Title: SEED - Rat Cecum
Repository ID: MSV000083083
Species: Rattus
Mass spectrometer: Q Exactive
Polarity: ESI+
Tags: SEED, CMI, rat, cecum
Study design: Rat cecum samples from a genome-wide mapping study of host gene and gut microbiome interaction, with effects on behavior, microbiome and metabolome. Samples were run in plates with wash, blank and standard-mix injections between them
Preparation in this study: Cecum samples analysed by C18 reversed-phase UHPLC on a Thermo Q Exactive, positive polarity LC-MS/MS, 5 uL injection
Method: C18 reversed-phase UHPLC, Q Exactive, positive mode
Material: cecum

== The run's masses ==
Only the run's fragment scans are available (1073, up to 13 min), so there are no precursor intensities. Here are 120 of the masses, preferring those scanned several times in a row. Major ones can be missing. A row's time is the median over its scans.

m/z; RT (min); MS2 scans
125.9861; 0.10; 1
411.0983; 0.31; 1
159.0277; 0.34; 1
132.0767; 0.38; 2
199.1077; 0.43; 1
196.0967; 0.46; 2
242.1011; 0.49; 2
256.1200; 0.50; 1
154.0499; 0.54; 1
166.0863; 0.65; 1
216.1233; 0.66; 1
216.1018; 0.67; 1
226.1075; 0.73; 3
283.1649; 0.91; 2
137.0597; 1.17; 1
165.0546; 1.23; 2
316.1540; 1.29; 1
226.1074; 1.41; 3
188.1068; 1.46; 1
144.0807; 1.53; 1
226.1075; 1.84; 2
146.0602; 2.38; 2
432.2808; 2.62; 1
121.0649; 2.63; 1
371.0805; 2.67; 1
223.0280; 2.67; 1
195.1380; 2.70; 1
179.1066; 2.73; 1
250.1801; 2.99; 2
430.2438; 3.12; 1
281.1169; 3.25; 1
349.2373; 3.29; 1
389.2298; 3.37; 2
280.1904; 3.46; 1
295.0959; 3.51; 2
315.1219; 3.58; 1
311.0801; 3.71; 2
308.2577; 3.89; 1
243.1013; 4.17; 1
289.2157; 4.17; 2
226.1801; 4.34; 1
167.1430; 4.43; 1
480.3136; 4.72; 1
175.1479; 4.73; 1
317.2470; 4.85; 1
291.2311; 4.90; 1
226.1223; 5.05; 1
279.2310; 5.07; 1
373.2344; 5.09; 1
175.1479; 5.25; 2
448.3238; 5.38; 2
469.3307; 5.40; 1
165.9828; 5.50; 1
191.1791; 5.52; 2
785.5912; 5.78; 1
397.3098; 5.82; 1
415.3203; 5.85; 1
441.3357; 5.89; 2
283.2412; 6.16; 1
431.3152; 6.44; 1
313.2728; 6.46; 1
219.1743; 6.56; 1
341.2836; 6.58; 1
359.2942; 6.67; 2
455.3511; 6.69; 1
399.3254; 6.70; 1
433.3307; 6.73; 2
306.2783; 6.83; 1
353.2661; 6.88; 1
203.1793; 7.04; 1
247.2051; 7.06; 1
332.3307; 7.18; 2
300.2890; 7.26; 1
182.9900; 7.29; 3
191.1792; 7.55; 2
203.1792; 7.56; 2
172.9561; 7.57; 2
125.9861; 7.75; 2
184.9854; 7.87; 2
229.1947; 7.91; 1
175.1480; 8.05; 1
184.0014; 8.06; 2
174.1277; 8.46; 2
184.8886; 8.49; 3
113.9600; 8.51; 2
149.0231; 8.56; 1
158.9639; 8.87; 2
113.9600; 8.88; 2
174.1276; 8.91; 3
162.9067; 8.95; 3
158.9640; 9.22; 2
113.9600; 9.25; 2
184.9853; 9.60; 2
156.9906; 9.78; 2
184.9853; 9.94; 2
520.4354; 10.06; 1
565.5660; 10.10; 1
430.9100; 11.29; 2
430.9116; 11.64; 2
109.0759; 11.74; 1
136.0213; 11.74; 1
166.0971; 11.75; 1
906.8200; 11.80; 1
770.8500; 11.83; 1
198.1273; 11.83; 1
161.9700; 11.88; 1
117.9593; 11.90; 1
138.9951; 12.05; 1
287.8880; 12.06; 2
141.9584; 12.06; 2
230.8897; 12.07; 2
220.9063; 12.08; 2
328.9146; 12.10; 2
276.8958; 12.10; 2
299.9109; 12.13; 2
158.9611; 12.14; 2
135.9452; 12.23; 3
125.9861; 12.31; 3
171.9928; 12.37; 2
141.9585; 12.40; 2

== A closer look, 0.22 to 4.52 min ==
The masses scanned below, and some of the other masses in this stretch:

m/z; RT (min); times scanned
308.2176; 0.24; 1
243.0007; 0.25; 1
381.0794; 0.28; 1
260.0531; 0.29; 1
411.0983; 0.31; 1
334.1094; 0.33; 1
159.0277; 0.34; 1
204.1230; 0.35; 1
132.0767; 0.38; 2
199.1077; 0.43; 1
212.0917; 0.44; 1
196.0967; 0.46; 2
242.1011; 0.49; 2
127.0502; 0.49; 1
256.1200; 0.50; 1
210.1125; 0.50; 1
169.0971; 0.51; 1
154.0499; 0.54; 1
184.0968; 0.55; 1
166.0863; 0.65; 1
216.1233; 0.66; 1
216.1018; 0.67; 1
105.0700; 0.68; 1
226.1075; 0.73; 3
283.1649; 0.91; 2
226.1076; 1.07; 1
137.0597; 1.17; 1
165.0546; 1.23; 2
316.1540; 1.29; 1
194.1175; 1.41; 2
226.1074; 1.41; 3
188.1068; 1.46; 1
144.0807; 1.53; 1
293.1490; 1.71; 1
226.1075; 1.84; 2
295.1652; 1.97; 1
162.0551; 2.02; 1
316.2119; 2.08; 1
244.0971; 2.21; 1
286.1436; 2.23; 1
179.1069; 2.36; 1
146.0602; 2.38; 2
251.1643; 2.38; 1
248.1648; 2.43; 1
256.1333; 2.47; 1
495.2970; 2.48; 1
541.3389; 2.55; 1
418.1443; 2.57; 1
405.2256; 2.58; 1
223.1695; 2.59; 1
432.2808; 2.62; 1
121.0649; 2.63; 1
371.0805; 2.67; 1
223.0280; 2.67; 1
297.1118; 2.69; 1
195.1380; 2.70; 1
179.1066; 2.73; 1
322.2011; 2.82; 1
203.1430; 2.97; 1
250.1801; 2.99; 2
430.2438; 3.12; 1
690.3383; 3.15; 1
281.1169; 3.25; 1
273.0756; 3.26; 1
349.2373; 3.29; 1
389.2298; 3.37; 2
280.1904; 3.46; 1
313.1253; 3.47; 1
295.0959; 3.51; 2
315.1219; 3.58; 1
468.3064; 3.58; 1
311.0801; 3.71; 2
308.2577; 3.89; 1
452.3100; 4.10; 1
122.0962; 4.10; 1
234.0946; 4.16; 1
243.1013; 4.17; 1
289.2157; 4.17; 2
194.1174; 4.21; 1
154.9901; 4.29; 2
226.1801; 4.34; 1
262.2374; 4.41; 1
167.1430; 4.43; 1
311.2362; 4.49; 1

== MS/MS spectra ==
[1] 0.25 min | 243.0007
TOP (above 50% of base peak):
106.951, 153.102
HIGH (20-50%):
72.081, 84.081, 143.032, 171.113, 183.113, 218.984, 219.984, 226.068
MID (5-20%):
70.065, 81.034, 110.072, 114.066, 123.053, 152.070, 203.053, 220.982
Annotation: Not annotated.

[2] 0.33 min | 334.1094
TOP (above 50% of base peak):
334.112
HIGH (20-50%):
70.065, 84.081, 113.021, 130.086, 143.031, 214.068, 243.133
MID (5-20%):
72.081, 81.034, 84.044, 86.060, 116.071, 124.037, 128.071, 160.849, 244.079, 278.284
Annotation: Ion C11H21NNaO9+, likely [M+Na]+ of C11H21NO9; structure open.
Fragment ions:
  334.112 C11H21NNaO9+ precursor
  244.079 C8H15NNaO6+ loss of C3H6O3
  214.068 C7H13NNaO5+
  143.031 C4H8NaO4+
  130.086 C6H12NO2+
  128.071 C6H10NO2+
  124.037 C4H7NNaO2+
  116.071 C5H10NO2+
  113.021 C3H6NaO3+
  86.060 C4H8NO+
  84.081 C5H10N+
  84.044 C4H6NO+
  81.034 C5H5O+
  72.081 C4H10N+
  70.065 C4H8N+

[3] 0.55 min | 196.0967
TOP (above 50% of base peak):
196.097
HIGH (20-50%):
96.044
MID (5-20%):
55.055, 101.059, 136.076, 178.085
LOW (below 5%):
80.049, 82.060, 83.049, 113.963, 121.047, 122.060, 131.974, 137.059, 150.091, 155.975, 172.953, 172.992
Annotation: Composition C10H14NO3+; not identified further.
Structure candidates for C10H13NO3 [M+H]+, most likely first:
  5-(4-oxo-1-pyridinyl)pentanoic acid, O=C(O)CCCCn1ccc(=O)cc1 14%
  O=C([O-])CCCC[n+]1cccc(O)c1 (in silico) 4%
  something else 82%
Fragment ions:
  196.097 C10H14NO3+ precursor
  178.085 C10H12NO2+ loss of H2O
  150.091 C9H12NO+ loss of CH2O2
  137.059 C8H9O2+ loss of C2H5NO
  136.076 C8H10NO+ loss of C2H4O2
  101.059 C5H9O2+ loss of C5H5NO
  96.044 C5H6NO+
  80.049 C5H6N+
  55.055 C4H7+

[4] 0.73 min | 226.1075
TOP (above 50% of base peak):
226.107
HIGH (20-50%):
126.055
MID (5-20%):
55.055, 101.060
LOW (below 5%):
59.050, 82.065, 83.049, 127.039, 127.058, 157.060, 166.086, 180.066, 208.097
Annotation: Ion C11H16NO4+, likely [M+H]+ of C11H15NO4; structure open.
Structure candidates for C11H15NO4 [M+H]+, most likely first:
  5-(3-hydroxy-2-methyl-4-oxo-1-pyridinyl)pentanoic acid, Cc1c(O)c(=O)ccn1CCCCC(=O)O 17%
  Cc1cc(O)cc(=O)n1CCCCC(=O)O (in silico) 6%
  something else 77%
Fragment ions:
  226.107 C11H16NO4+ precursor
  208.097 C11H14NO3+ loss of H2O
  127.039 C6H7O3+ loss of C5H9NO
  126.055 C6H8NO2+
  101.060 C5H9O2+
  83.049 C5H7O+
  82.065 C5H8N+
  59.050 C3H7O+
  55.055 C4H7+

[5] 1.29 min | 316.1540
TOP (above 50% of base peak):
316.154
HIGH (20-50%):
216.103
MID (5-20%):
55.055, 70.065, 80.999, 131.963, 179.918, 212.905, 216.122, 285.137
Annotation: Composition C18H22NO4+; not identified further.
Fragment ions:
  316.154 C18H22NO4+ precursor
  216.122 C10H18NO4+
  216.103 C13H14NO2+
  70.065 C4H8N+
  55.055 C4H7+

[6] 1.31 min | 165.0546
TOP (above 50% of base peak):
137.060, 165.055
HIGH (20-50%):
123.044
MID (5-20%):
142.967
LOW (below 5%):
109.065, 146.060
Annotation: Composition C9H9O3+; not identified further.
Fragment ions:
  165.055 C9H9O3+ precursor
  137.060 C8H9O2+ loss of CO
  123.044 C7H7O2+ loss of C2H2O

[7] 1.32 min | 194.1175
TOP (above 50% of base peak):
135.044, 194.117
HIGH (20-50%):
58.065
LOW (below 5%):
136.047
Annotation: Ion C11H16NO2+, likely [M+H]+ of C11H15NO2; structure open.
Structure candidates for C11H15NO2 [M+H]+, most likely first:
  1,3-Benzodioxolylbutanamine, CCC(N)Cc1ccc2c(c1)OCO2 27%
  3-[[ethyl(methyl)amino]methyl]benzoic acid, CCN(C)Cc1cccc(C(=O)O)c1 5%
  something else 68%
Fragment ions:
  194.117 C11H16NO2+ precursor
  135.044 C8H7O2+ loss of C3H9N
  58.065 C3H8N+

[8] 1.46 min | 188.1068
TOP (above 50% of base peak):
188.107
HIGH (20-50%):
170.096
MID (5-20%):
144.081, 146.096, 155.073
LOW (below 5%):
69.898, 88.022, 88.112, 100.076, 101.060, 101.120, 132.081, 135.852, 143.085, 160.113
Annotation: Composition C12H14NO+; not identified further.
Fragment ions:
  188.107 C12H14NO+ precursor
  170.096 C12H12N+ loss of H2O
  155.073 C11H9N+•
  146.096 C10H12N+ loss of C2H2O
  144.081 C10H10N+ loss of C2H4O
  143.085 C11H11+ loss of CH3NO
  132.081 C9H10N+ loss of C3H4O
  100.076 C5H10NO+ loss of C7H4

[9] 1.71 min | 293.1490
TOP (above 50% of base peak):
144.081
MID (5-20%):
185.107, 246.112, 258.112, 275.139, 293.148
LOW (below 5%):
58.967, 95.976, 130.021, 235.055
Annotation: Ion C15H21N2O4+, likely [M+H]+ of C15H20N2O4; structure open.
Structure candidates for C15H20N2O4 [M+H]+, most likely first:
  2-[2-(1H-indol-3-yl)ethylamino]oxane-3,4,5-triol, OC1COC(NCCc2c[nH]c3ccccc23)C(O)C1O 8%
  OCC(O)C(O)C(O)C1NCCc2c1[nH]c1ccccc21 (in silico) 8%
  something else 84%
Fragment ions:
  293.148 C15H21N2O4+ precursor
  275.139 C15H19N2O3+ loss of H2O
  258.112 C15H16NO3+ loss of H2O + NH3
  246.112 C14H16NO3+ loss of CH5NO
  185.107 C12H13N2+
  144.081 C10H10N+

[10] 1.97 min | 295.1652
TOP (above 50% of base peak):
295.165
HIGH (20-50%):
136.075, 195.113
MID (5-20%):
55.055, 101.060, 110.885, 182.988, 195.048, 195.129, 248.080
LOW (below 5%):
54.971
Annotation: Composition C15H23N2O4+; not identified further.
Fragment ions:
  295.165 C15H23N2O4+ precursor
  195.113 C10H15N2O2+
  136.075 C8H10NO+
  101.060 C5H9O2+
  55.055 C4H7+

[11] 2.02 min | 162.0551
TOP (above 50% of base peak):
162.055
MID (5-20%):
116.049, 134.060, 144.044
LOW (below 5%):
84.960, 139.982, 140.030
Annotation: Composition C9H8NO2+; not identified further.
Fragment ions:
  162.055 C9H8NO2+ precursor
  144.044 C9H6NO+ loss of H2O
  134.060 C8H8NO+ loss of CO
  116.049 C8H6N+ loss of CH2O2

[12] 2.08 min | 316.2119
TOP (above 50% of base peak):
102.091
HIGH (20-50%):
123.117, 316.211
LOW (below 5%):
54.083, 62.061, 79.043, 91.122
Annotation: Ion C16H30NO5+, likely [M+H]+ of C16H29NO5; structure open.
Structure candidates for C16H29NO5 [M+H]+, most likely first:
  COC(=O)CCC(=O)OCCN1C(C)(C)CC(O)CC1(C)C 10%
  CC1(C)CC(OC(=O)CCCC(=O)O)CC(C)(C)N1CCO (in silico) 4%
  COC(=O)CCC(=O)OC1CC(C)(C)N(CCO)C(C)(C)C1 (in silico) 4%
  something else 82%
Fragment ions:
  316.211 C16H30NO5+ precursor
  123.117 C9H15+
  102.091 C5H12NO+
  62.061 C2H8NO+

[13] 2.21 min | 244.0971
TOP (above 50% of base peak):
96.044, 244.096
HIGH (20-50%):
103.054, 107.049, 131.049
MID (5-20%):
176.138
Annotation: Composition C14H14NO3+; not identified further. Class: Phenylpropanoic acids.
Fragment ions:
  244.096 C14H14NO3+ precursor
  131.049 C9H7O+
  107.049 C7H7O+
  103.054 C8H7+
  96.044 C5H6NO+

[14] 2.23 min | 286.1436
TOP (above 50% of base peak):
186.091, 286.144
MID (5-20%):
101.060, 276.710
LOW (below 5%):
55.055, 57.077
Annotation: Composition C17H20NO3+; not identified further.
Fragment ions:
  286.144 C17H20NO3+ precursor
  186.091 C12H12NO+
  101.060 C5H9O2+
  55.055 C4H7+

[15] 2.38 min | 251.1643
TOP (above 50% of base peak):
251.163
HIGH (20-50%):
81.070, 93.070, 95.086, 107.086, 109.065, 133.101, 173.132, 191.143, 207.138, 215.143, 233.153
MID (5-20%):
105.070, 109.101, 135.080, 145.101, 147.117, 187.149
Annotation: Composition C15H23O3+; not identified further.
Fragment ions:
  251.163 C15H23O3+ precursor
  233.153 C15H21O2+ loss of H2O
  215.143 C15H19O+ loss of 2 H2O
  207.138 C13H19O2+ loss of C2H4O
  191.143 C13H19O+ loss of C2H4O2
  173.132 C13H17+ loss of C2H6O3
  147.117 C11H15+
  145.101 C11H13+
  135.080 C9H11O+
  133.101 C10H13+
  109.101 C8H13+
  109.065 C7H9O+
  107.086 C8H11+
  105.070 C8H9+
  95.086 C7H11+
  93.070 C7H9+
  81.070 C6H9+

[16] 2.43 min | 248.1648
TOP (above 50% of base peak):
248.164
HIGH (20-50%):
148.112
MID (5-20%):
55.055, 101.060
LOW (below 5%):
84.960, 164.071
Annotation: Composition C15H22NO2+; not identified further.
Fragment ions:
  248.164 C15H22NO2+ precursor
  164.071 C9H10NO2+ loss of C6H12
  148.112 C10H14N+
  101.060 C5H9O2+
  55.055 C4H7+

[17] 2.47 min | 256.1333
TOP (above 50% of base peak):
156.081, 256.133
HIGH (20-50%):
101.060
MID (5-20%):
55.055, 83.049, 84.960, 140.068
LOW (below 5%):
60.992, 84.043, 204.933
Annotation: Ion C16H18NO2+, likely [M]+ of C16H18NO2; structure open.
Structure candidates for C16H18NO2 [M]+, most likely first:
  O=C(O)CCCC[n+]1ccc(-c2ccccc2)cc1 (in silico) 18%
  O=C(O)CCCC[n+]1cccc(-c2ccccc2)c1 (in silico) 3%
  something else 79%
Fragment ions:
  256.133 C16H18NO2+ precursor
  156.081 C11H10N+
  101.060 C5H9O2+
  83.049 C5H7O+
  55.055 C4H7+

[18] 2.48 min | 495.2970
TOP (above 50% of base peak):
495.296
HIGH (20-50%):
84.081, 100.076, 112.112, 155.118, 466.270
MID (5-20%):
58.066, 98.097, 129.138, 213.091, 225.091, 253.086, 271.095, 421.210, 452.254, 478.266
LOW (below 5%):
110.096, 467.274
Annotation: Ion C28H39N4O4+, likely [M+H]+ of C28H38N4O4; structure open.
Structure candidates for C28H38N4O4 [M+H]+, most likely first:
  O=C1CC2NCCCNCCCCN(CCCN1)C(=O)CCc1ccc(O)c(c1)Oc1ccc2cc1 (in silico) 17%
  O=C1CC2NCCCNCCCCN(CCCN1)C(=O)C(Cc1ccc(O)cc1)c1cc2ccc1O (in silico) 3%
  something else 80%
Fragment ions:
  495.296 C28H39N4O4+ precursor
  466.270 C27H36N3O4+ loss of CH3N
  452.254 C26H34N3O4+ loss of C2H5N
  271.095 C16H15O4+
  253.086 C16H13O3+
  225.091 C15H13O2+
  213.091 C14H13O2+
  155.118 C8H15N2O+
  129.138 C7H17N2+
  112.112 C7H14N+
  110.096 C7H12N+
  100.076 C5H10NO+
  98.097 C6H12N+
  84.081 C5H10N+
  58.066 C3H8N+

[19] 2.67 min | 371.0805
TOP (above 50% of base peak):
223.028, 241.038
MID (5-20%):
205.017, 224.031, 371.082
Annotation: Likely metal adduct ion.

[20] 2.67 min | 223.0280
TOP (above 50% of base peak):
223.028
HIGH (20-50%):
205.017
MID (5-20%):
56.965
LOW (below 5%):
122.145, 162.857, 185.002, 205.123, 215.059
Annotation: Likely calcium adduct ion: CaC9H11O4+.

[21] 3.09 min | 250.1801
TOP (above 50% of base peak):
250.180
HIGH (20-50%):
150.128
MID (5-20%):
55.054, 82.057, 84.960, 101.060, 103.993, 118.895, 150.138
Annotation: Composition C15H24NO2+; not identified further.
Fragment ions:
  250.180 C15H24NO2+ precursor
  150.128 C10H16N+
  101.060 C5H9O2+
  55.054 C4H7+

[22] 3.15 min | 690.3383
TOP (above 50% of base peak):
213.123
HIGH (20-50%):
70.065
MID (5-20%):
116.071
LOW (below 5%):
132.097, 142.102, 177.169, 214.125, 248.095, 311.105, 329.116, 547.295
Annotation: Ion C30H52N5O11S+, likely [M+H]+ of C30H51N5O11S; structure open.
Structure candidates for C30H51N5O11S [M+H]+, most likely first:
  CSCCC(NCC(=O)C(O)C(O)C(O)CO)C(=O)NC(C)C(=O)NC(CC(C)C)C(=O)N1CCCC1C(=O)N1CCCC1C(=O)O (in silico) 20%
  something else 80%
Fragment ions:
  248.095 C10H18NO4S+
  213.123 C10H17N2O3+
  116.071 C5H10NO2+
  70.065 C4H8N+

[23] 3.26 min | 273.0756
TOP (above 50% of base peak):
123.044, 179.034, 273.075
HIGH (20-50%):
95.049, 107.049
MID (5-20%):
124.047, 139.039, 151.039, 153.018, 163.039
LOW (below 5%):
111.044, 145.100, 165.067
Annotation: Tentatively BIDD:ER0071, O=C1c2c(O)cc(O)cc2OCC1c1ccc(O)cc1 or a related isomer (C15H12O5, [M+H]+).
Structure candidates for C15H12O5 [M+H]+, most likely first:
  BIDD:ER0071, O=C1c2c(O)cc(O)cc2OCC1c1ccc(O)cc1 31%
  6-Hydroxydihydrodaidzein, O=C1c2cc(O)c(O)cc2OCC1c1ccc(O)cc1 18%
  8-Hydroxydihydrodaidzein, O=C1c2ccc(O)c(O)c2OCC1c1ccc(O)cc1 5%
  7,8-dihydroxy-3-(4-hydroxyphenyl)-3,4-dihydrochromen-2-one, O=C1Oc2c(ccc(O)c2O)CC1c1ccc(O)cc1 4%
  something else 42%
Fragment ions:
  273.075 C15H13O5+ precursor
  179.034 C9H7O4+ loss of C6H6O
  163.039 C9H7O3+
  153.018 C7H5O4+
  151.039 C8H7O3+
  139.039 C7H7O3+
  123.044 C7H7O2+
  111.044 C6H7O2+
  107.049 C7H7O+
  95.049 C6H7O+

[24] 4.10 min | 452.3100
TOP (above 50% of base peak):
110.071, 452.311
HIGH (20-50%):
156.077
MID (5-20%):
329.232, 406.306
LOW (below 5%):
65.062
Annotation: Ion C24H42N3O5+, likely [M+H]+ of C24H41N3O5; structure open.
Fragment ions:
  452.311 C24H42N3O5+ precursor
  406.306 C23H40N3O3+ loss of CH2O2
  329.232 C18H33O5+
  156.077 C6H10N3O2+
  110.071 C5H8N3+

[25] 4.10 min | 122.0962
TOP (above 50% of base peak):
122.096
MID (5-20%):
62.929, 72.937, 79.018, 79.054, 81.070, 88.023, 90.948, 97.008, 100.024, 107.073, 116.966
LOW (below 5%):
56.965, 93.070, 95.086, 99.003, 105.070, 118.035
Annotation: Composition C8H12N+; not identified further. This scan alone may not settle the call.

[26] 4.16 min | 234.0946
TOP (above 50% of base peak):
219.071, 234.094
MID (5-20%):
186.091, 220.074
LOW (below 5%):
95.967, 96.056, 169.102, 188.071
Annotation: Ion formula probably C13H16NOS+.
Fragment ions:
  234.094 C13H16NOS+ precursor
  219.071 C12H13NOS+•
  186.091 C12H12NO+ loss of CH4S

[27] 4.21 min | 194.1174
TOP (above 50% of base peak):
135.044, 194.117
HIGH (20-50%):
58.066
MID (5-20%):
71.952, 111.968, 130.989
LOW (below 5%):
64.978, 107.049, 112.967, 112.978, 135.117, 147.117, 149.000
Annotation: Ion C11H16NO2+, likely [M]+ of C11H16NO2; structure open.
Structure candidates for C11H16NO2 [M]+, most likely first:
  (4-carboxyphenyl)methyl-trimethylazanium, C[N+](C)(C)Cc1ccc(C(=O)O)cc1 48%
  (3-carboxyphenyl)methyl-trimethylazanium, C[N+](C)(C)Cc1cccc(C(=O)O)c1 3%
  something else 49%
Fragment ions:
  194.117 C11H16NO2+ precursor
  135.044 C8H7O2+ loss of C3H9N
  107.049 C7H7O+ loss of C4H9NO
  58.066 C3H8N+

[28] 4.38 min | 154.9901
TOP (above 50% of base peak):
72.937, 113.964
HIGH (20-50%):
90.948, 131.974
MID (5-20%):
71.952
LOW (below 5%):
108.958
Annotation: Likely inorganic or metal-containing ion.

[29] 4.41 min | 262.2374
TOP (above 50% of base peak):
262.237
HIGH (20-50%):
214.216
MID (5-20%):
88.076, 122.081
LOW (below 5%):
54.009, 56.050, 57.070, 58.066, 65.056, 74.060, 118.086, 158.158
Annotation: Tentatively N,N-bis(2-hydroxyethyl)decan-1-amine oxide, CCCCCCCCCC[N+]([O-])(CCO)CCO or a related isomer (C14H31NO3, [M+H]+).
Fragment ions:
  262.237 C14H32NO3+ precursor
  214.216 C13H28NO+ loss of CH4O2
  122.081 C4H12NO3+
  118.086 C5H12NO2+
  88.076 C4H10NO+
  74.060 C3H8NO+
  58.066 C3H8N+
  56.050 C3H6N+

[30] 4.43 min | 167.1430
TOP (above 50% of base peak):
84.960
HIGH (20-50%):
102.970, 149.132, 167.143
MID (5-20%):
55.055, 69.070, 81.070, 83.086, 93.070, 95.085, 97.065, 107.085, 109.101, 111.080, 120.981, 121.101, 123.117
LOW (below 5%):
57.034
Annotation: Composition C11H19O+; not identified further.

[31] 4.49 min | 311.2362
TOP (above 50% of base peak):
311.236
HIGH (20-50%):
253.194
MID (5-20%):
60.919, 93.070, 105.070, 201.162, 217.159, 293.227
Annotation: Composition C22H31O+; not identified further. Class: Steroids and steroid derivatives. This scan alone may not settle the call.
Fragment ions:
  311.236 C22H31O+ precursor
  293.227 C22H29+ loss of H2O
  253.194 C19H25+ loss of C3H6O
  217.159 C15H21O+ loss of C7H10
  105.070 C8H9+
  93.070 C7H9+

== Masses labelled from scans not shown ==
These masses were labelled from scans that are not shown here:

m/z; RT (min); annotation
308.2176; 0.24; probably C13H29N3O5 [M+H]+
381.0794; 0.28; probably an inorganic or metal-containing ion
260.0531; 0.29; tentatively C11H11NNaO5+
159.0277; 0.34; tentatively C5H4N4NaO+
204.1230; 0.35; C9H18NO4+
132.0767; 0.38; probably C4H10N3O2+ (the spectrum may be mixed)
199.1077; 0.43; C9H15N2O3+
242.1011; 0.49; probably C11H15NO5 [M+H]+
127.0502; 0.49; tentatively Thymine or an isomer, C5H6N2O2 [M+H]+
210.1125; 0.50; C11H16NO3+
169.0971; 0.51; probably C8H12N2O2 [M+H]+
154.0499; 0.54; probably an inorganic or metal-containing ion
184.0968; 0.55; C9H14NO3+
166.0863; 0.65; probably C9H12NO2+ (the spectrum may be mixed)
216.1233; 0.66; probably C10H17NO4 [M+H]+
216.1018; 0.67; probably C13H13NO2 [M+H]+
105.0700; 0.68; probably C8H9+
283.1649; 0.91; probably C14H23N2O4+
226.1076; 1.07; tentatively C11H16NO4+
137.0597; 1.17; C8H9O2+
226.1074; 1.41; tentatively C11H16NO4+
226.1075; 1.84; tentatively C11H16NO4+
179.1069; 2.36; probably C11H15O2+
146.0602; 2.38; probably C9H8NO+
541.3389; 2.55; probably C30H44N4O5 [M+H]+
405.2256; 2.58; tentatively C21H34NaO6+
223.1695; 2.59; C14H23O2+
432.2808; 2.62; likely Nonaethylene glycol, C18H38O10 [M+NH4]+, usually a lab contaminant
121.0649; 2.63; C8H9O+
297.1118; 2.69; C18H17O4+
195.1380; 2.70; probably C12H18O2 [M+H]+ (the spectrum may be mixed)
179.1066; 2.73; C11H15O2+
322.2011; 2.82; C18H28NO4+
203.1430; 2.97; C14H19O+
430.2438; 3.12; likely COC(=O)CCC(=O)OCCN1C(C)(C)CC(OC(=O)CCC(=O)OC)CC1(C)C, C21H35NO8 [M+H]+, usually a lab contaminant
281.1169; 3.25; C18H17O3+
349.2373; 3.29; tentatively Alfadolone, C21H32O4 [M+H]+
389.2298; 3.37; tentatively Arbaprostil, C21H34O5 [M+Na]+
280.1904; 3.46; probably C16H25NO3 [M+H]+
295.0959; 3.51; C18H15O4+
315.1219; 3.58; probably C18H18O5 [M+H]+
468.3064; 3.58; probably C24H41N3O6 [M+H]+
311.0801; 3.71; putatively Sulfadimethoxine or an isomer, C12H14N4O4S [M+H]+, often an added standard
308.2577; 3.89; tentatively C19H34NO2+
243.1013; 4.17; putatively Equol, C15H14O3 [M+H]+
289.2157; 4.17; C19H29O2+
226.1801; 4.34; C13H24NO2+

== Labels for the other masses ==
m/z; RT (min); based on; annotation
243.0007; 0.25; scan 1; unlabelled
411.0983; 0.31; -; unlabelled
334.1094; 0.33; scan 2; probably C11H21NO9 [M+Na]+
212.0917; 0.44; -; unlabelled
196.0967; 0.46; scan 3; C10H14NO3+
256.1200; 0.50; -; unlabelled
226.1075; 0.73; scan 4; probably C11H15NO4 [M+H]+
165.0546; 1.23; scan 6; C9H9O3+
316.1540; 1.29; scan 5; C18H22NO4+
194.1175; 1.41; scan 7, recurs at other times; probably C11H15NO2 [M+H]+ (perhaps background, or a peak's tail)
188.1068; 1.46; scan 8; C12H14NO+
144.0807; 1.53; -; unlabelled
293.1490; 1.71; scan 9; probably C15H20N2O4 [M+H]+
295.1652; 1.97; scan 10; C15H23N2O4+
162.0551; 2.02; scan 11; C9H8NO2+
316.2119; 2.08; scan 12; probably C16H29NO5 [M+H]+
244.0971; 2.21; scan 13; C14H14NO3+
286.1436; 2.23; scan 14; C17H20NO3+
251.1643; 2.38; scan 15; C15H23O3+
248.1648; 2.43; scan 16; C15H22NO2+
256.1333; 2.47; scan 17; probably C16H18NO2 [M]+
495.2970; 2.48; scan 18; probably C28H38N4O4 [M+H]+
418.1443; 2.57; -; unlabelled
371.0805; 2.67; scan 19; probably a metal adduct ion
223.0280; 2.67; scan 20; probably a calcium adduct ion
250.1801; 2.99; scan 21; C15H24NO2+
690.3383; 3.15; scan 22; probably C30H51N5O11S [M+H]+
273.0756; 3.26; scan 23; tentatively BIDD:ER0071 or an isomer, C15H12O5 [M+H]+
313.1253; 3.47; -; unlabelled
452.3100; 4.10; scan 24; probably C24H41N3O5 [M+H]+
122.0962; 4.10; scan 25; probably C8H12N+
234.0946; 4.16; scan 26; tentatively C13H16NOS+
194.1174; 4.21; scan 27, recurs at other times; probably C11H16NO2 [M]+ (perhaps background, or a peak's tail)
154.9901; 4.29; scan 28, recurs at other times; probably an inorganic or metal-containing ion (perhaps background, or a peak's tail)
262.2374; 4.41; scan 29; tentatively N,N-bis(2-hydroxyethyl)decan-1-amine oxide or an isomer, C14H31NO3 [M+H]+, usually a lab contaminant
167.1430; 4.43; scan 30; probably C11H19O+
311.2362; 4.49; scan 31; probably C22H31O+